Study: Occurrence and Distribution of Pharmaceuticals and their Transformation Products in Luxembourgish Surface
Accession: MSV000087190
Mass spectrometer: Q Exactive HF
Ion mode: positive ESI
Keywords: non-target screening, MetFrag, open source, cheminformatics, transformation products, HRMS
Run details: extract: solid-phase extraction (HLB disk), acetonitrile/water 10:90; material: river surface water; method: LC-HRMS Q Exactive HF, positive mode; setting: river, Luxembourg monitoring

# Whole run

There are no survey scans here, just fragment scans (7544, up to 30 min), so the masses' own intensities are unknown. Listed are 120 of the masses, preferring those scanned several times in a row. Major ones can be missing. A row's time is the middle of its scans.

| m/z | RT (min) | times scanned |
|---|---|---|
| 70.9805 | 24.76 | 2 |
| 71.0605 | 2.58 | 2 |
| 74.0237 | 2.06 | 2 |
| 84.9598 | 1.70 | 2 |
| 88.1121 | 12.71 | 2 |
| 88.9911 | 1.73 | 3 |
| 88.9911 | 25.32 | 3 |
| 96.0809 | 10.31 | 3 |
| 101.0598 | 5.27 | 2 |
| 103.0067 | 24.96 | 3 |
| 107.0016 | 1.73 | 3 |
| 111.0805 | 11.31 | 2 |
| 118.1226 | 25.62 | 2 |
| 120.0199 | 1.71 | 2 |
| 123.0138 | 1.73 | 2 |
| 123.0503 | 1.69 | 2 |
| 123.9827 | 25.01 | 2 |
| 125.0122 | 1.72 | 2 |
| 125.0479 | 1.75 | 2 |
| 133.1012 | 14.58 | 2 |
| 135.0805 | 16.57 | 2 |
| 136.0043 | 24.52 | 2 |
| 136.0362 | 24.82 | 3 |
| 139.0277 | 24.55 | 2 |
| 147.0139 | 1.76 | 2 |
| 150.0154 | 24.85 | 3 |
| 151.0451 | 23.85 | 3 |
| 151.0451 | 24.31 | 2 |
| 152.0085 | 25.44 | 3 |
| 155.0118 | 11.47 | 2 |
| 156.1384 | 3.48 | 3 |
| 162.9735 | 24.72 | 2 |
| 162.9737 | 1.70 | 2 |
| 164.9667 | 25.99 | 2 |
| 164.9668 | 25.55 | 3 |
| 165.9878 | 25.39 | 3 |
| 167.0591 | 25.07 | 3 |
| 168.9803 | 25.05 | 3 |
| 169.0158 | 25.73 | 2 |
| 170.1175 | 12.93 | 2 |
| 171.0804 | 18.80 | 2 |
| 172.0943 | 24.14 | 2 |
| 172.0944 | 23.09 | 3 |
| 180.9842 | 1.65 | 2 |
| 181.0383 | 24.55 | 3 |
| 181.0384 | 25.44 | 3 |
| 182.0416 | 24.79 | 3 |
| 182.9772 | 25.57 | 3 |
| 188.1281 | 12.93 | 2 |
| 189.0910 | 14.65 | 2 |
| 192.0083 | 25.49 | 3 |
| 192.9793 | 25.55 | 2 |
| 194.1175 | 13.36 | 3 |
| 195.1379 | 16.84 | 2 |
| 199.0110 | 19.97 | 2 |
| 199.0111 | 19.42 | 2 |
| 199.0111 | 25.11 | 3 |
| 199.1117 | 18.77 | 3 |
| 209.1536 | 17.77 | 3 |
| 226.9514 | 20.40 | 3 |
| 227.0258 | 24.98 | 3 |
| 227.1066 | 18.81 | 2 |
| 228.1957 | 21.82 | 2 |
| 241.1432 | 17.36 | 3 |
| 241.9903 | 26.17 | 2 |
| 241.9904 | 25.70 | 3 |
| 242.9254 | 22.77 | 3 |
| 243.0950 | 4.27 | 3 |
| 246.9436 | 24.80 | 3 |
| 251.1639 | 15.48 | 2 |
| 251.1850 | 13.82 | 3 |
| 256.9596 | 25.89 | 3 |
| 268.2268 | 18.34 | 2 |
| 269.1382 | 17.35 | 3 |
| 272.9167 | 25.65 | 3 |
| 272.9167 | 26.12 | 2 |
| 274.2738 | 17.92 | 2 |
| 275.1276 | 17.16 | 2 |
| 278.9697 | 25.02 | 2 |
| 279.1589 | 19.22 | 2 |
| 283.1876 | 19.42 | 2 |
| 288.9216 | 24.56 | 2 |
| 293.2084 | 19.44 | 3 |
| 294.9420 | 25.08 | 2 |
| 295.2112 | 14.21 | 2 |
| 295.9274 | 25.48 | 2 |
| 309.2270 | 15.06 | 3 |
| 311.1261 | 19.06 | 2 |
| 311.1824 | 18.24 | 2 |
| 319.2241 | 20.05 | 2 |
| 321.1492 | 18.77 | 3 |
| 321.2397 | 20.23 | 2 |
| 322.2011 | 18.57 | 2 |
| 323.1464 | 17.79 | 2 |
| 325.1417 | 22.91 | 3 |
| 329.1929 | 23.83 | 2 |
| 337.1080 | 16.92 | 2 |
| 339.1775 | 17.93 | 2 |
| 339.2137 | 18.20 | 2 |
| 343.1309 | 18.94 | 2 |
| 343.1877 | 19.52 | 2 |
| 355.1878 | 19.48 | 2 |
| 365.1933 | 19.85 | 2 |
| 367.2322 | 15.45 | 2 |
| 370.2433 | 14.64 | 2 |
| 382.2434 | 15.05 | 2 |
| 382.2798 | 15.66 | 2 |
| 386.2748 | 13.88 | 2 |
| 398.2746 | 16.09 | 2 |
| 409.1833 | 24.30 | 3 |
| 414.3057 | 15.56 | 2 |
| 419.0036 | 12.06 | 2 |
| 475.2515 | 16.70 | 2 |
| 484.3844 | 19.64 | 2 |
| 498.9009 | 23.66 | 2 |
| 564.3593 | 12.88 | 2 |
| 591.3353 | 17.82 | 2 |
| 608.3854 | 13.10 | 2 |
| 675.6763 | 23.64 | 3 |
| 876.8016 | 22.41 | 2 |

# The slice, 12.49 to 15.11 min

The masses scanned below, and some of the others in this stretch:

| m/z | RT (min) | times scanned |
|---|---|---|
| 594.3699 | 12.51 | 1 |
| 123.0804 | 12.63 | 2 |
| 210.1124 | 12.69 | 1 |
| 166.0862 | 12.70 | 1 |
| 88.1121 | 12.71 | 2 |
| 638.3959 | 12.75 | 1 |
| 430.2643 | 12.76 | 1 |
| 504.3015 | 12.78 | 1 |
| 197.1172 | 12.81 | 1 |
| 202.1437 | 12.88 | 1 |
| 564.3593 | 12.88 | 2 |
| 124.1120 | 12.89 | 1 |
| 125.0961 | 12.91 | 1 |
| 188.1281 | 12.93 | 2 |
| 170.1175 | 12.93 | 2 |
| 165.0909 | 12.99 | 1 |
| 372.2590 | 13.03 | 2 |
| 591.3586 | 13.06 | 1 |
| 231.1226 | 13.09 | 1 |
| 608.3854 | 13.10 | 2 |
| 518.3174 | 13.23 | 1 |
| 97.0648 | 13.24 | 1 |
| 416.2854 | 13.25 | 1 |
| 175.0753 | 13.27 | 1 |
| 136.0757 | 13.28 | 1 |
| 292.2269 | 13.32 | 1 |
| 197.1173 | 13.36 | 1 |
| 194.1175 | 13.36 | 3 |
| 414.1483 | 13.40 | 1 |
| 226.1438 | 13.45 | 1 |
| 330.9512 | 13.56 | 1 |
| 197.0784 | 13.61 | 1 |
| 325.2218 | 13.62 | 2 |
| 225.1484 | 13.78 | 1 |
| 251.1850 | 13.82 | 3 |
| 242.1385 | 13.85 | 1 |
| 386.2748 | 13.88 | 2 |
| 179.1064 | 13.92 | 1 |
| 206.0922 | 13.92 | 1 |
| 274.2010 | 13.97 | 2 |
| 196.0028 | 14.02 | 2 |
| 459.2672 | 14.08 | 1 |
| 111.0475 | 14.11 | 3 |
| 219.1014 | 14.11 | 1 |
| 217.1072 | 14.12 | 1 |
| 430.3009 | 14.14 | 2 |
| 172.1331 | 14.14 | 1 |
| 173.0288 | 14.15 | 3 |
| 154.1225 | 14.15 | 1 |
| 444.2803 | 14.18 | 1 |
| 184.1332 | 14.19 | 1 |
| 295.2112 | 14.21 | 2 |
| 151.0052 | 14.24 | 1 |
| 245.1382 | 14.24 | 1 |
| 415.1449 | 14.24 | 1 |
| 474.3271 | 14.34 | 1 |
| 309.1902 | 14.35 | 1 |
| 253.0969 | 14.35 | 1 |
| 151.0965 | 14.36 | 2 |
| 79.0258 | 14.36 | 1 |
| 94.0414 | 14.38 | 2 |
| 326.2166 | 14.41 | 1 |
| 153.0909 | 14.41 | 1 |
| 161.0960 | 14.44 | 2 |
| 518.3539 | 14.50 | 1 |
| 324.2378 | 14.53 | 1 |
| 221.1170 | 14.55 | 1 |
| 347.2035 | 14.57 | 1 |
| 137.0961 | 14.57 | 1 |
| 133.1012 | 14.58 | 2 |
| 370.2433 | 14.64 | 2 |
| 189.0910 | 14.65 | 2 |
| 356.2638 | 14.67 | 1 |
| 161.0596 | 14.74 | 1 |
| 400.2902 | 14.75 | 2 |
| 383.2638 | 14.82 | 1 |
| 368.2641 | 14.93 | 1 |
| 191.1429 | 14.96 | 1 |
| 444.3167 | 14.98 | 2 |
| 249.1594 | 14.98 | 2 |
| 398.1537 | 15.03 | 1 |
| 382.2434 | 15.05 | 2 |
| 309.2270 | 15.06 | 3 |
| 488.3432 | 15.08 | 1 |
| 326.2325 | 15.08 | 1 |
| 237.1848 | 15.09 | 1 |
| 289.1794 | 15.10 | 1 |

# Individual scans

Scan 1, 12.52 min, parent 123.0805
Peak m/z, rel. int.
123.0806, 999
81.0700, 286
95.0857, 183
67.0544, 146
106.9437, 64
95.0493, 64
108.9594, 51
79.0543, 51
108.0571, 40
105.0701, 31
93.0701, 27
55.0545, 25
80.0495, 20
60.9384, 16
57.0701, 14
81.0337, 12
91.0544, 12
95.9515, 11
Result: Composition C8H11O+; not identified further.
Fragment ions:
  55.0545 C4H7+ (C4H4O lost)
  57.0701 C4H9+ (C4H2O lost)
  67.0544 C5H7+ (C3H4O lost)
  79.0543 C6H7+ (C2H4O lost)
  81.0337 C5H5O+ (C3H6 lost)
  81.0700 C6H9+ (C2H2O lost)
  91.0544 C7H7+ (CH4O lost)
  93.0701 C7H9+ (CH2O lost)
  95.0493 C6H7O+ (C2H4 lost)
  95.0857 C7H11+ (CO lost)
  105.0701 C8H9+ (H2O lost)
  108.0571 C7H8O+•
  123.0806 precursor

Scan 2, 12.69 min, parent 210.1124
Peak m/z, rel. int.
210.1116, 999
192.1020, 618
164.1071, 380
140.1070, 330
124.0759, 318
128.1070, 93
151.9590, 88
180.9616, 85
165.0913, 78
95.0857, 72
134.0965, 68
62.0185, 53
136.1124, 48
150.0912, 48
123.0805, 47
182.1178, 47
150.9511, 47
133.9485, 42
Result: C11H16NO3+; most likely C11H15NO3 as [M+H]+. No structure assigned.
Fragment ions:
  95.0857 C7H11+
  123.0805 C8H11O+ (C3H5NO2 lost)
  124.0759 C7H10NO+ (C4H6O2 lost)
  128.1070 C7H14NO+ (C4H2O2 lost)
  134.0965 C9H12N+ (C2H4O3 lost)
  136.1124 C9H14N+ (C2H2O3 lost)
  140.1070 C8H14NO+ (C3H2O2 lost)
  150.0912 C9H12NO+ (C2H4O2 lost)
  164.1071 C10H14NO+ (CH2O2 lost)
  165.0913 C10H13O2+ (CH3NO lost)
  182.1178 C10H16NO2+ (CO lost)
  192.1020 C11H14NO2+ (H2O lost)
  210.1116 precursor

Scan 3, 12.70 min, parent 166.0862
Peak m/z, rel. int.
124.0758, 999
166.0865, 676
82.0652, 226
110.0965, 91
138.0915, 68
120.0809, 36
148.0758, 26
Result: Composition C9H12NO2+; not identified further.
Fragment ions:
  82.0652 C5H8N+ (C4H4O2 lost)
  110.0965 C7H12N+ (C2O2 lost)
  124.0758 C7H10NO+ (C2H2O lost)
  138.0915 C8H12NO+ (CO lost)
  166.0865 precursor

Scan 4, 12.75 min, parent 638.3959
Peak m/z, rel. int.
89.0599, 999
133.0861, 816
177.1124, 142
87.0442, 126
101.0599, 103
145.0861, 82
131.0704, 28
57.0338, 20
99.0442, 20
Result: C27H60NO15+; most likely C27H56O15 as [M+NH4]+. No structure assigned.
Fragment ions:
  87.0442 C4H7O2+
  89.0599 C4H9O2+
  101.0599 C5H9O2+
  133.0861 C6H13O3+
  145.0861 C7H13O3+
  177.1124 C8H17O4+
Ranked candidates for C27H56O15 [M+NH4]+:
  OCCOCCOCCOCCOCCOCCOCCOCCOCCOCCOCCOCOCCOCCO (0.11)
  OCCOCCOCCOCCOCCOCCOCC(O)COCCOCCOCCOCCOCCOCCO (in silico) (0.10)
  other (0.79)

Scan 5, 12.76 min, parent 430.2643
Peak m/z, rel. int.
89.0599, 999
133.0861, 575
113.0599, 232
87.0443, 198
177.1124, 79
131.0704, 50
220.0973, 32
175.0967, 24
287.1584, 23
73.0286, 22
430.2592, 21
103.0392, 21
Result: C18H40NO10+; most likely C18H36O10 as [M+NH4]+. No structure assigned.
Fragment ions:
  87.0443 C4H7O2+
  89.0599 C4H9O2+
  113.0599 C6H9O2+
  131.0704 C6H11O3+
  133.0861 C6H13O3+
  177.1124 C8H17O4+
Ranked candidates for C18H36O10 [M+NH4]+:
  O=C(O)CCCOCCOCCOCCOCCOCCOCCOCCO (in silico) (0.08)
  COC(=O)CCOCCOCCOCCOCCOCCOCCOCCO (0.08)
  O=CCOCCOCCOCCOCCOCCOCCOCCOCCO (in silico) (0.04)
  other (0.80)

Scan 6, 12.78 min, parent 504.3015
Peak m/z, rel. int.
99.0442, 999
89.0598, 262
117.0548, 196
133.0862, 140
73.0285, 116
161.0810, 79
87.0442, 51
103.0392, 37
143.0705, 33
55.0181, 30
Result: C21H46NO12+; most likely C21H42O12 as [M+NH4]+. No structure assigned. Likely class: Carboxylic acids and derivatives.
Fragment ions:
  73.0285 C3H5O2+
  87.0442 C4H7O2+
  89.0598 C4H9O2+
  99.0442 C5H7O2+
  117.0548 C5H9O3+
  133.0862 C6H13O3+
  161.0810 C7H13O4+
Ranked candidates for C21H42O12 [M+NH4]+:
  O=C(O)CCOCCOCCOCCOCCOCCOCCOCCOCCOCCO (0.26)
  O=C(CCOCCOCCOCCOCCOCCOCCOCCOCCO)OCCO (in silico) (0.07)
  other (0.67)

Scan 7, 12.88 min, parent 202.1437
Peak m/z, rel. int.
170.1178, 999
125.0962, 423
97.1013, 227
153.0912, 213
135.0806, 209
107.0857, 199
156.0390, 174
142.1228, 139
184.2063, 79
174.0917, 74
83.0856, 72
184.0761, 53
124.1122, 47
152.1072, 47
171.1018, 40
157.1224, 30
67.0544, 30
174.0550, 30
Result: C10H20NO3+; most likely C10H19NO3 as [M+H]+. No structure assigned. Likely class: Fatty Acyls.
Fragment ions:
  83.0856 C6H11+
  97.1013 C7H13+
  107.0857 C8H11+
  124.1122 C8H14N+ (C2H6O3 lost)
  125.0962 C8H13O+ (C2H7NO2 lost)
  135.0806 C9H11O+
  142.1228 C8H16NO+ (C2H4O2 lost)
  152.1072 C9H14NO+
  153.0912 C9H13O2+
  170.1178 C9H16NO2+ (CH4O lost)
Ranked candidates for C10H19NO3 [M+H]+:
  methyl 9-amino-9-oxononanoate, COC(=O)CCCCCCCC(N)=O (0.42)
  10-amino-10-oxodecanoic acid, NC(=O)CCCCCCCCC(=O)O (0.03)
  8-amino-3,6-dimethyl-8-oxooctanoic acid, CC(CCC(C)CC(=O)O)CC(N)=O (0.03)
  other (0.52)

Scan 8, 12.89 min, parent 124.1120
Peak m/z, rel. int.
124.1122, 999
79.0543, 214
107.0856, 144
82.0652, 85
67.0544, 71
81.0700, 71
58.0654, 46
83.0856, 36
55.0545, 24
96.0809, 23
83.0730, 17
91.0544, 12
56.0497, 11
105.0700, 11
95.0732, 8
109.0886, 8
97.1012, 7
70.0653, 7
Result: Composition C8H14N+; not identified further.
Fragment ions:
  55.0545 C4H7+ (C4H7N lost)
  56.0497 C3H6N+ (C5H8 lost)
  58.0654 C3H8N+ (C5H6 lost)
  67.0544 C5H7+ (C3H7N lost)
  79.0543 C6H7+ (C2H7N lost)
  81.0700 C6H9+ (C2H5N lost)
  82.0652 C5H8N+ (C3H6 lost)
  83.0856 C6H11+ (C2H3N lost)
  96.0809 C6H10N+ (C2H4 lost)
  107.0856 C8H11+ (NH3 lost)
  124.1122 precursor

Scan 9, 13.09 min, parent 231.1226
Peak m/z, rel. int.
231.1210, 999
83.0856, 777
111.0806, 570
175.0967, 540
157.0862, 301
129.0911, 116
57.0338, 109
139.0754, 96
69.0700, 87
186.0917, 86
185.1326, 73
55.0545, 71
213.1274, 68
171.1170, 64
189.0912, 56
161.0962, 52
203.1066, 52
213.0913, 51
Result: Candidate ion formulas, none certain: C11H19O5+, score 0.64. If right, neutral C11H18O5, [M+H]+. Under C11H19O5+: peaks explained: 175.0967 C8H15O4+, 157.0862 C8H13O3+, 139.0754 C8H11O2+, 129.0911 C7H13O2+, 111.0806 C7H11O+, 83.0856 C6H11+, 69.0700 C5H9+, 57.0338 C3H5O+, 55.0545 C4H7+. Neutral losses: C6H10O5 to 69.0700.

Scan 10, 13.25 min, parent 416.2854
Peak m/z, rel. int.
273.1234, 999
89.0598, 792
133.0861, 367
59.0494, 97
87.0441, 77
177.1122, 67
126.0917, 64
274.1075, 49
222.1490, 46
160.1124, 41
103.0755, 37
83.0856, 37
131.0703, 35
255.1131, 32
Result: Composition C18H42NO9+; not identified further.
Fragment ions:
  59.0494 C3H7O+
  87.0441 C4H7O2+
  89.0598 C4H9O2+
  133.0861 C6H13O3+
  160.1124 C11H14N+
  177.1122 C8H17O4+
  222.1490 C13H20NO2+

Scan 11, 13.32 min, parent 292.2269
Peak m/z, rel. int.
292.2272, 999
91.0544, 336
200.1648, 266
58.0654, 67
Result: C18H30NO2+; most likely C18H30NO2 as [M]+. No structure assigned. Likely class: Benzene and substituted derivatives.
Fragment ions:
  58.0654 C3H8N+
  91.0544 C7H7+
  200.1648 C11H22NO2+ (C7H8 lost)
  292.2272 precursor
Ranked candidates for C18H30NO2 [M]+:
  C[N+](C)(CCCCCCCCC(=O)O)Cc1ccccc1 (in silico) (0.13)
  other (0.87)

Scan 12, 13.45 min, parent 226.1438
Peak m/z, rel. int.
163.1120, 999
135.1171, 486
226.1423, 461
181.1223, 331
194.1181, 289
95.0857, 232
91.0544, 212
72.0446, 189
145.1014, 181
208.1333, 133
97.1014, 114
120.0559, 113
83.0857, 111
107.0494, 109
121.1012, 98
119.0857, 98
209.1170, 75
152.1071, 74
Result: Composition C12H20NO3+; not identified further.
Fragment ions:
  83.0857 C6H11+
  91.0544 C7H7+
  95.0857 C7H11+
  97.1014 C7H13+
  107.0494 C7H7O+
  119.0857 C9H11+
  121.1012 C9H13+
  135.1171 C10H15+ (C2H5NO3 lost)
  145.1014 C11H13+
  152.1071 C9H14NO+ (C3H6O2 lost)
  163.1120 C11H15O+ (CH5NO2 lost)
  181.1223 C11H17O2+ (CH3NO lost)
  194.1181 C11H16NO2+ (CH4O lost)
  208.1333 C12H18NO2+ (H2O lost)
  209.1170 C12H17O3+ (NH3 lost)
  226.1423 precursor

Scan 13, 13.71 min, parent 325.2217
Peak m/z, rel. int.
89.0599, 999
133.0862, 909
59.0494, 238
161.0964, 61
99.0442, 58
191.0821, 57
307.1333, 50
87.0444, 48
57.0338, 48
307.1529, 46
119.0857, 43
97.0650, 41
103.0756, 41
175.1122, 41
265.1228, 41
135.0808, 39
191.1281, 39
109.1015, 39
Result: C15H33O7+; most likely C15H32O7 as [M+H]+. No structure assigned.
Fragment ions:
  57.0338 C3H5O+
  59.0494 C3H7O+
  87.0444 C4H7O2+
  89.0599 C4H9O2+
  97.0650 C6H9O+
  99.0442 C5H7O2+
  103.0756 C5H11O2+
  119.0857 C9H11+
  133.0862 C6H13O3+
  161.0964 C11H13O+
  175.1122 C12H15O+
Ranked candidates for C15H32O7 [M+H]+:
  OCCCOCCCOCCCOCCOCCOCCO (in silico) (0.13)
  CC(O)COC(C)COC(C)COCCOCCOCCO (in silico) (0.07)
  other (0.80)

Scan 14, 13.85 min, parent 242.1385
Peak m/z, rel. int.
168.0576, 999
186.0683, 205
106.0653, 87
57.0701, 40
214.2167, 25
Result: Best ion formula, uncertain: C12H20NO4+. This ion alone may not settle the call. Much of the strong signal is not assigned to this ion.

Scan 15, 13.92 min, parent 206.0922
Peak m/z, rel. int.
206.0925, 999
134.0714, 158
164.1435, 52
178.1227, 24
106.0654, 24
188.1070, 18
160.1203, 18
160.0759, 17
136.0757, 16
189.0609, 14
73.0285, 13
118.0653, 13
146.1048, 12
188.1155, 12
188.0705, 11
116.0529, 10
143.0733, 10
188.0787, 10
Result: C10H12N3O2+; most likely C10H11N3O2 as [M+H]+. No structure assigned.
Fragment ions:
  73.0285 C3H5O2+
  106.0654 C7H8N+
  118.0653 C8H8N+ (C2H4N2O2 lost)
  134.0714 C7H8N3+ (C3H4O2 lost)
  206.0925 precursor

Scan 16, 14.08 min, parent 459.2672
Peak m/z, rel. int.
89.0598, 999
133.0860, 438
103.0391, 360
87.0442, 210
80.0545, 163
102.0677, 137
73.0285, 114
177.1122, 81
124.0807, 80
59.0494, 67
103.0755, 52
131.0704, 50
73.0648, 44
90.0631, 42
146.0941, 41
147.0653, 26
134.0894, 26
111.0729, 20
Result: Candidate ion formulas, none certain: C20H40N2NaO8+, score 0.15. By mass alone: 133.0860 C6H13O3+, 131.0704 C6H11O3+, 103.0755 C5H11O2+, 103.0391 C4H7O3+, 89.0598 C4H9O2+, 87.0442 C4H7O2+, 73.0285 C3H5O2+, 59.0494 C3H7O+. Often a marker: 133.0860 (polyethylene glycol unit), 89.0598 (polyethylene glycol unit); isomers are possible.

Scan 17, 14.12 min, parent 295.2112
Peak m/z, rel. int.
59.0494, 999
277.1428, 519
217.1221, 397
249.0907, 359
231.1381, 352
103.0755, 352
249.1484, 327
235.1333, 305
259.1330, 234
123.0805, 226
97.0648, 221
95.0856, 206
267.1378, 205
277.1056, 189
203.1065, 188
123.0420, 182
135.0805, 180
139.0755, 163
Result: Best ion formula, uncertain: C14H31O6+.
Fragment ions:
  59.0494 C3H7O+
  95.0856 C7H11+
  97.0648 C6H9O+
  103.0755 C5H11O2+
  123.0805 C8H11O+
  135.0805 C9H11O+
  139.0755 C8H11O2+
Ranked candidates for C14H30O6 [M+H]+:
  1,4-bis[2-(2-methoxyethoxy)ethoxy]butane, COCCOCCOCCCCOCCOCCOC (0.31)
  CCCOCCOCCOCCOCCOCCOC (0.06)
  COCCOCCOCCOCCOCCOC(C)C (0.04)
  other (0.59)

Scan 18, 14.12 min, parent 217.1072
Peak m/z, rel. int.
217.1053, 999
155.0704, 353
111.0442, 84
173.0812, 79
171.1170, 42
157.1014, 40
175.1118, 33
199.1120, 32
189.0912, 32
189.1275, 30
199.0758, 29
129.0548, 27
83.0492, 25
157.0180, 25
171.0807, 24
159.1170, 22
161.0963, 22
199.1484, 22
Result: Candidate ion formulas, none certain: C10H17O5+, score 0.73. If right, neutral C10H16O5, [M+H]+. Under C10H17O5+: fragments: 173.0812 C8H13O4+, 155.0704 C8H11O3+, 129.0548 C6H9O3+, 111.0442 C6H7O2+, 83.0492 C5H7O+.

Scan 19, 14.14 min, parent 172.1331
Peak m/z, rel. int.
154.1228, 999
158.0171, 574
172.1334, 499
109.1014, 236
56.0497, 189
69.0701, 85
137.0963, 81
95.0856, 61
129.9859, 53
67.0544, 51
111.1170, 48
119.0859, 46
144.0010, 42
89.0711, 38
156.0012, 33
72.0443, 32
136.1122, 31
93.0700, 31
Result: [M+H]+ of C9H17NO2, probably gabapentin, NCC1(CC(=O)O)CCCCC1.
Fragment ions:
  56.0497 C3H6N+
  67.0544 C5H7+
  69.0701 C5H9+
  95.0856 C7H11+ (C2H7NO2 lost)
  109.1014 C8H13+ (CH5NO2 lost)
  111.1170 C8H15+ (CH3NO2 lost)
  119.0859 C9H11+ (2 H2O + NH3 lost)
  137.0963 C9H13O+ (H2O + NH3 lost)
  154.1228 C9H16NO+ (H2O lost)
  172.1334 precursor
Ranked candidates for C9H17NO2 [M+H]+:
  gabapentin, NCC1(CC(=O)O)CCCCC1 (0.77)
  other (0.23)

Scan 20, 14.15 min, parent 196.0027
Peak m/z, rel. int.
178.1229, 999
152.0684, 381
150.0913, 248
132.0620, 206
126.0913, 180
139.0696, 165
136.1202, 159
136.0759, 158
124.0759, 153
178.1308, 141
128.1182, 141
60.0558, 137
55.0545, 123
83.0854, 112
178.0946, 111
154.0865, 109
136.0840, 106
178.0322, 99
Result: Probably not a sample metabolite as such: iron adduct ion, FeC4H12O5+. This scan alone may not settle the call.

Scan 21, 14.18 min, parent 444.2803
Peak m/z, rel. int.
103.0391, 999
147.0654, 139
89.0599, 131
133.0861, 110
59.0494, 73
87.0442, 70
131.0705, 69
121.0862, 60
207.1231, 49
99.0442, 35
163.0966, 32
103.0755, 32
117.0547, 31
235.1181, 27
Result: C19H42NO10+; most likely C19H38O10 as [M+NH4]+. No structure assigned.
Fragment ions:
  59.0494 C3H7O+
  87.0442 C4H7O2+
  89.0599 C4H9O2+
  103.0391 C4H7O3+
  121.0862 C5H13O3+
  131.0705 C6H11O3+
  133.0861 C6H13O3+
  147.0654 C6H11O4+
  207.1231 C9H19O5+
Ranked candidates for C19H38O10 [M+NH4]+:
  CC(C)(C)OC(=O)COCCOCCOCCOCCOCCOCCOCO (in silico) (0.16)
  other (0.84)

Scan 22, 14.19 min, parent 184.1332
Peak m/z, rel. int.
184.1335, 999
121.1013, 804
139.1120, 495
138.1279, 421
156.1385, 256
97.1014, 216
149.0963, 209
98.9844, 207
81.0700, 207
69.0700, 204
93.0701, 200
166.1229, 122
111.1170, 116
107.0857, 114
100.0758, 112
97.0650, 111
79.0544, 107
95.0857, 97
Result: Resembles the [M+H-H2O]+ spectrum of Sebacic acid (O=C(O)CCCCCCCCC(=O)O, m/z 185.1172); the precursor differs by +HN -O. Ion formula C10H18NO2+. Treat the relationship as a lead only.
Fragment ions:
  69.0700 C5H9+
  79.0544 C6H7+
  81.0700 C6H9+
  93.0701 C7H9+ (C3H9NO2 lost)
  95.0857 C7H11+ (C3H7NO2 lost)
  97.0650 C6H9O+ (C4H9NO lost)
  97.1014 C7H13+ (C3H5NO2 lost)
  107.0857 C8H11+ (C2H7NO2 lost)
  111.1170 C8H15+ (C2H3NO2 lost)
  121.1013 C9H13+ (CH5NO2 lost)
  138.1279 C9H16N+ (CH2O2 lost)
  139.1120 C9H15O+ (CH3NO lost)
  149.0963 C10H13O+ (H2O + NH3 lost)
  156.1385 C9H18NO+ (CO lost)
  166.1229 C10H16NO+ (H2O lost)
  184.1335 precursor

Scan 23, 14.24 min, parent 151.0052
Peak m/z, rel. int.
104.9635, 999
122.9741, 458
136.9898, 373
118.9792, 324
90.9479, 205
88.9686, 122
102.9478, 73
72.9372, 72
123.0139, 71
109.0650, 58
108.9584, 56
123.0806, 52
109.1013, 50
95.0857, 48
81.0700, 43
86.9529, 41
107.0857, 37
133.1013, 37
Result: Likely inorganic or metal-containing ion.

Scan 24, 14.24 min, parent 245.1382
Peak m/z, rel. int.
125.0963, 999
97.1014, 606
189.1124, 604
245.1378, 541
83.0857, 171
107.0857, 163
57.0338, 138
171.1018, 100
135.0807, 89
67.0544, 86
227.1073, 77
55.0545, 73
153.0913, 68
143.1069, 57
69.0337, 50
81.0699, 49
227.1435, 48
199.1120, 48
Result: Level 3: related to the [M+H]+ ion of Diethyl 2-methyl-3-oxosuccinate, CCOC(=O)C(=O)C(C)C(=O)OCC, with +C3H6 (+42.0470 Da). So [M+H]+ of C12H20O5. Treat the relationship as a lead only.
Fragment ions:
  55.0545 C4H7+
  57.0338 C3H5O+
  67.0544 C5H7+
  69.0337 C4H5O+
  81.0699 C6H9+
  83.0857 C6H11+
  97.1014 C7H13+
  107.0857 C8H11+
  125.0963 C8H13O+
  135.0807 C9H11O+
  153.0913 C9H13O2+ (C3H8O3 lost)
  171.1018 C9H15O3+ (C3H6O2 lost)
  189.1124 C9H17O4+ (C3H4O lost)
  245.1378 precursor

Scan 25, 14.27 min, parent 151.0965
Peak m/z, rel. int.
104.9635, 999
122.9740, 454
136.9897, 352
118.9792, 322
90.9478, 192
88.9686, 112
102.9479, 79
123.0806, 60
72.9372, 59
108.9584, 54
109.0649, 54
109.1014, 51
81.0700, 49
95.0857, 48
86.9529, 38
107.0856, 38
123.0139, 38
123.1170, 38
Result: C6H15O4+; most likely C6H14O4 as [M+H]+. No structure assigned. Much of the strong signal is not assigned to this ion.

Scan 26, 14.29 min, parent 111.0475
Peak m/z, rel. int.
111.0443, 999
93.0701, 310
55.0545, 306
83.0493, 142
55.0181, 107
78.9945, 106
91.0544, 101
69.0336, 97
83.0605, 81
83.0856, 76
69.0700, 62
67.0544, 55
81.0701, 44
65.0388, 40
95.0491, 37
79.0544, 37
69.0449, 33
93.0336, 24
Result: Not annotated.

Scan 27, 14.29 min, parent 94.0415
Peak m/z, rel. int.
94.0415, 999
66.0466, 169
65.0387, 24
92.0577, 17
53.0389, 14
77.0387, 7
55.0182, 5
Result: Neutral losses: CO to 66.0466. By mass alone: 65.0387 C5H5+, 53.0389 C4H5+.

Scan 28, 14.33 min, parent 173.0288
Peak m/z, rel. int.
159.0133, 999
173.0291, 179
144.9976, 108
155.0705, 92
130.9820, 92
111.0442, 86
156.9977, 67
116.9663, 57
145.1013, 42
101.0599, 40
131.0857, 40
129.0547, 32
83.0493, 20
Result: Neutral losses: C2H4 to 144.9976. By mass alone: 111.0442 C6H7O2+.

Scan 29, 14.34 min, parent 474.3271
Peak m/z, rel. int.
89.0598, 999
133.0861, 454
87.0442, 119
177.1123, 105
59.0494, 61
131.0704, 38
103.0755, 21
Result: C21H48NO10+; most likely C21H44O10 as [M+NH4]+. No structure assigned. Likely class: Organooxygen compounds.
Fragment ions:
  59.0494 C3H7O+
  87.0442 C4H7O2+
  89.0598 C4H9O2+
  133.0861 C6H13O3+
  177.1123 C8H17O4+
Ranked candidates for C21H44O10 [M+NH4]+:
  CCOCCOCCOCCOCCOCCOCCOCCOCCOCCOC (0.12)
  other (0.88)

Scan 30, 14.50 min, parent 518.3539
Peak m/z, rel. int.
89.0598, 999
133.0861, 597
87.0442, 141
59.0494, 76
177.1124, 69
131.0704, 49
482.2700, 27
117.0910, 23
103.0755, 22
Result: C23H52NO11+; most likely C23H48O11 as [M+NH4]+. No structure assigned.
Fragment ions:
  59.0494 C3H7O+
  87.0442 C4H7O2+
  89.0598 C4H9O2+
  131.0704 C6H11O3+
  133.0861 C6H13O3+
  177.1124 C8H17O4+

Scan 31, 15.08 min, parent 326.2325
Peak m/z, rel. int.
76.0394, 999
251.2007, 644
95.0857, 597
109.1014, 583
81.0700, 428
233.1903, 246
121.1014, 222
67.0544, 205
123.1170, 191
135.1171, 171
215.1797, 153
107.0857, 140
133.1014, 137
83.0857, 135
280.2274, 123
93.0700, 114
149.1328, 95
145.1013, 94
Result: A weak lead: FA 16:2;O amide of glycine, C18H31NO4, [M+H]+.
Fragment ions:
  67.0544 C5H7+
  76.0394 C2H6NO2+
  81.0700 C6H9+
  83.0857 C6H11+
  93.0700 C7H9+
  95.0857 C7H11+
  107.0857 C8H11+
  109.1014 C8H13+
  121.1014 C9H13+
  123.1170 C9H15+
  133.1014 C10H13+
  135.1171 C10H15+
  145.1013 C11H13+
  149.1328 C11H17+
  215.1797 C16H23+
  233.1903 C16H25O+ (C2H7NO3 lost)
  251.2007 C16H27O2+ (C2H5NO2 lost)
  280.2274 C17H30NO2+ (CH2O2 lost)

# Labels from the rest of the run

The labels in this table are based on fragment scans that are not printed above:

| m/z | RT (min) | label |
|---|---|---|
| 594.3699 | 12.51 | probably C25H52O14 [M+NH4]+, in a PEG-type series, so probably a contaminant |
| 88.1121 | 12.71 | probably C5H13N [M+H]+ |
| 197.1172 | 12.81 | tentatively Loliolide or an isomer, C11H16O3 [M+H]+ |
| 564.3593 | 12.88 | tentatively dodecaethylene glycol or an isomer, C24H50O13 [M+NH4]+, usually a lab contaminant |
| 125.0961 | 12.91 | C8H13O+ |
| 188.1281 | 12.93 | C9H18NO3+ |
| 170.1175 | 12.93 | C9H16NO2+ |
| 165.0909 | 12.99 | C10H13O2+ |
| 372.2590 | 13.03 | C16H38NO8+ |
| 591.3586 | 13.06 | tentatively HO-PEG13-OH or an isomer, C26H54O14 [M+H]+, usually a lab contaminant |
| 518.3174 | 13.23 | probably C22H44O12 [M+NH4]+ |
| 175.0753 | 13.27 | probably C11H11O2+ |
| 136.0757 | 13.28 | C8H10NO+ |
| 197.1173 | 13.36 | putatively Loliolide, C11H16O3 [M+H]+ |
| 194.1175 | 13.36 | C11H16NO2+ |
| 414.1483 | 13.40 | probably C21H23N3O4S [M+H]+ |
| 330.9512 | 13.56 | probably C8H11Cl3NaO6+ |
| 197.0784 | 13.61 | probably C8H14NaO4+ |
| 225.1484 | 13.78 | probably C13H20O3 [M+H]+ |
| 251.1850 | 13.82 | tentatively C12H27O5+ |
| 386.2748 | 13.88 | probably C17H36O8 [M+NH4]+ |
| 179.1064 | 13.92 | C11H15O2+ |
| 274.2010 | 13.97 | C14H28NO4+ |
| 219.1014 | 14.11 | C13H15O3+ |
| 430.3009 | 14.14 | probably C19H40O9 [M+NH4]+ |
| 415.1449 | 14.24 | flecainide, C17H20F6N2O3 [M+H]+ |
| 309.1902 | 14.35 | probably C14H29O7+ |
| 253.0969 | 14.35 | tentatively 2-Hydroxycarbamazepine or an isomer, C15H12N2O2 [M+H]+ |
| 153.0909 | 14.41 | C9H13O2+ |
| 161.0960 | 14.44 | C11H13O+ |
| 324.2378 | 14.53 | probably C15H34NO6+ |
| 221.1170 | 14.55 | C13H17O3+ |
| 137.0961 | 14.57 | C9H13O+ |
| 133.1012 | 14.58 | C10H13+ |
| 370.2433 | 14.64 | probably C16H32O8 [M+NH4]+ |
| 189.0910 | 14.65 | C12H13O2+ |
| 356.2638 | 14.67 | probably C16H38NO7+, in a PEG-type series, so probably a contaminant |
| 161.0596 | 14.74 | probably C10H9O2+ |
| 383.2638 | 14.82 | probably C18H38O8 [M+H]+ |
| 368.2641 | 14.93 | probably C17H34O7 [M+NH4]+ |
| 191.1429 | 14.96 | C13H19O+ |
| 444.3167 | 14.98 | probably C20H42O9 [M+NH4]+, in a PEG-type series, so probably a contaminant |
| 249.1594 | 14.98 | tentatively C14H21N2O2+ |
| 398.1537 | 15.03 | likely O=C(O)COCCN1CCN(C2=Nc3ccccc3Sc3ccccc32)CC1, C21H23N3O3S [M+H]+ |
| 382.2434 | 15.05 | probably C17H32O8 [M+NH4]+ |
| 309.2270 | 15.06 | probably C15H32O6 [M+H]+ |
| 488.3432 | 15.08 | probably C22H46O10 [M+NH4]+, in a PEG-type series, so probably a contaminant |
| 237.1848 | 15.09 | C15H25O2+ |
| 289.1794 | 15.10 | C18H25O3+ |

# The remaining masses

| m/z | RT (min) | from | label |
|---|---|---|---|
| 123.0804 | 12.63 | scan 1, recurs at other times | C8H11O+ (perhaps background, or a peak's tail) |
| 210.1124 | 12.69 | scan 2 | probably C11H15NO3 [M+H]+ |
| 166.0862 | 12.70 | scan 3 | C9H12NO2+ |
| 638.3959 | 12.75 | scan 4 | probably C27H56O15 [M+NH4]+, in a PEG-type series, so probably a contaminant |
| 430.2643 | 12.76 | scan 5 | probably C18H36O10 [M+NH4]+ |
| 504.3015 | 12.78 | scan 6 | probably C21H42O12 [M+NH4]+ |
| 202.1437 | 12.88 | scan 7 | probably C10H19NO3 [M+H]+ |
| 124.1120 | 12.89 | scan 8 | C8H14N+ |
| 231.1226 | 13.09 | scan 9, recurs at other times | unknown (perhaps background, or a peak's tail) |
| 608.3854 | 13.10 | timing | probably [M+NH4]+ of the molecule that gives 591.3586 (tentatively HO-PEG13-OH or an isomer), usually a lab contaminant |
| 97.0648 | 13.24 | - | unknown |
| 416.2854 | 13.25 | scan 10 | C18H42NO9+ |
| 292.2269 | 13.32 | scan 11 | probably C18H30NO2 [M]+ |
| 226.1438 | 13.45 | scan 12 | C12H20NO3+ |
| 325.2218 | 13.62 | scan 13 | probably C15H32O7 [M+H]+ |
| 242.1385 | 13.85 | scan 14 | tentatively C12H20NO4+ (the spectrum may be mixed) |
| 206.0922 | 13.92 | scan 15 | probably C10H11N3O2 [M+H]+ |
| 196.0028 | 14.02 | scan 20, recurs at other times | probably an iron adduct ion (perhaps background, or a peak's tail) |
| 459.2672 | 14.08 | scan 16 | unknown |
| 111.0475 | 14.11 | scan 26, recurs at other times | unknown (perhaps background, or a peak's tail) |
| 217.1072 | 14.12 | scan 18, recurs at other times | unknown (perhaps background, or a peak's tail) |
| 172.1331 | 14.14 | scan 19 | likely gabapentin, C9H17NO2 [M+H]+ |
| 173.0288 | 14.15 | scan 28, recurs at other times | unknown (perhaps background, or a peak's tail) |
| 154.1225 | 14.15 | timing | probably [M+H-H2O]+ of the molecule that gives 172.1331 (likely gabapentin) |
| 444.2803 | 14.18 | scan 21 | probably C19H38O10 [M+NH4]+ |
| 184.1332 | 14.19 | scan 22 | C10H18NO2+ |
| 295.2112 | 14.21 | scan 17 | tentatively C14H31O6+ |
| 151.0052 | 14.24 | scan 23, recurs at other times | probably an inorganic or metal-containing ion (perhaps background, or a peak's tail) |
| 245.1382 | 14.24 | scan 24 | probably C12H20O5 [M+H]+ |
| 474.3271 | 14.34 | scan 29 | probably C21H44O10 [M+NH4]+ |
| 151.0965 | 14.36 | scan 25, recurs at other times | probably C6H14O4 [M+H]+ (the spectrum may be mixed) (perhaps background, or a peak's tail) |
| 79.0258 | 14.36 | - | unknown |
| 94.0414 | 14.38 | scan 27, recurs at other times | unknown (perhaps background, or a peak's tail) |
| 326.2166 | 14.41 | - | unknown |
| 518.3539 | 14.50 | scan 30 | probably C23H48O11 [M+NH4]+ |
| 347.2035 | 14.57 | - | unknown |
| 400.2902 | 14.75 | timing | probably [M+NH4]+ of the molecule that gives 383.2638 (C18H38O8) |
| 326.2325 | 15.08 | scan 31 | tentatively FA 16:2;O amide of glycine, C18H31NO4 [M+H]+ |

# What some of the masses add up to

- At 13.06 min, 2 masses probably come from one molecule, tentatively HO-PEG13-OH or an isomer (C26H54O14), usually a lab contaminant: 591.3586 [M+H]+ and 608.3854 [M+NH4]+.
- At 14.14 min, 2 masses probably come from one molecule, likely gabapentin (C9H17NO2): 172.1331 [M+H]+ and 154.1225 [M+H-H2O]+.
- At 14.82 min, 2 masses probably come from one molecule, C18H38O8: 383.2638 [M+H]+ and 400.2902 [M+NH4]+.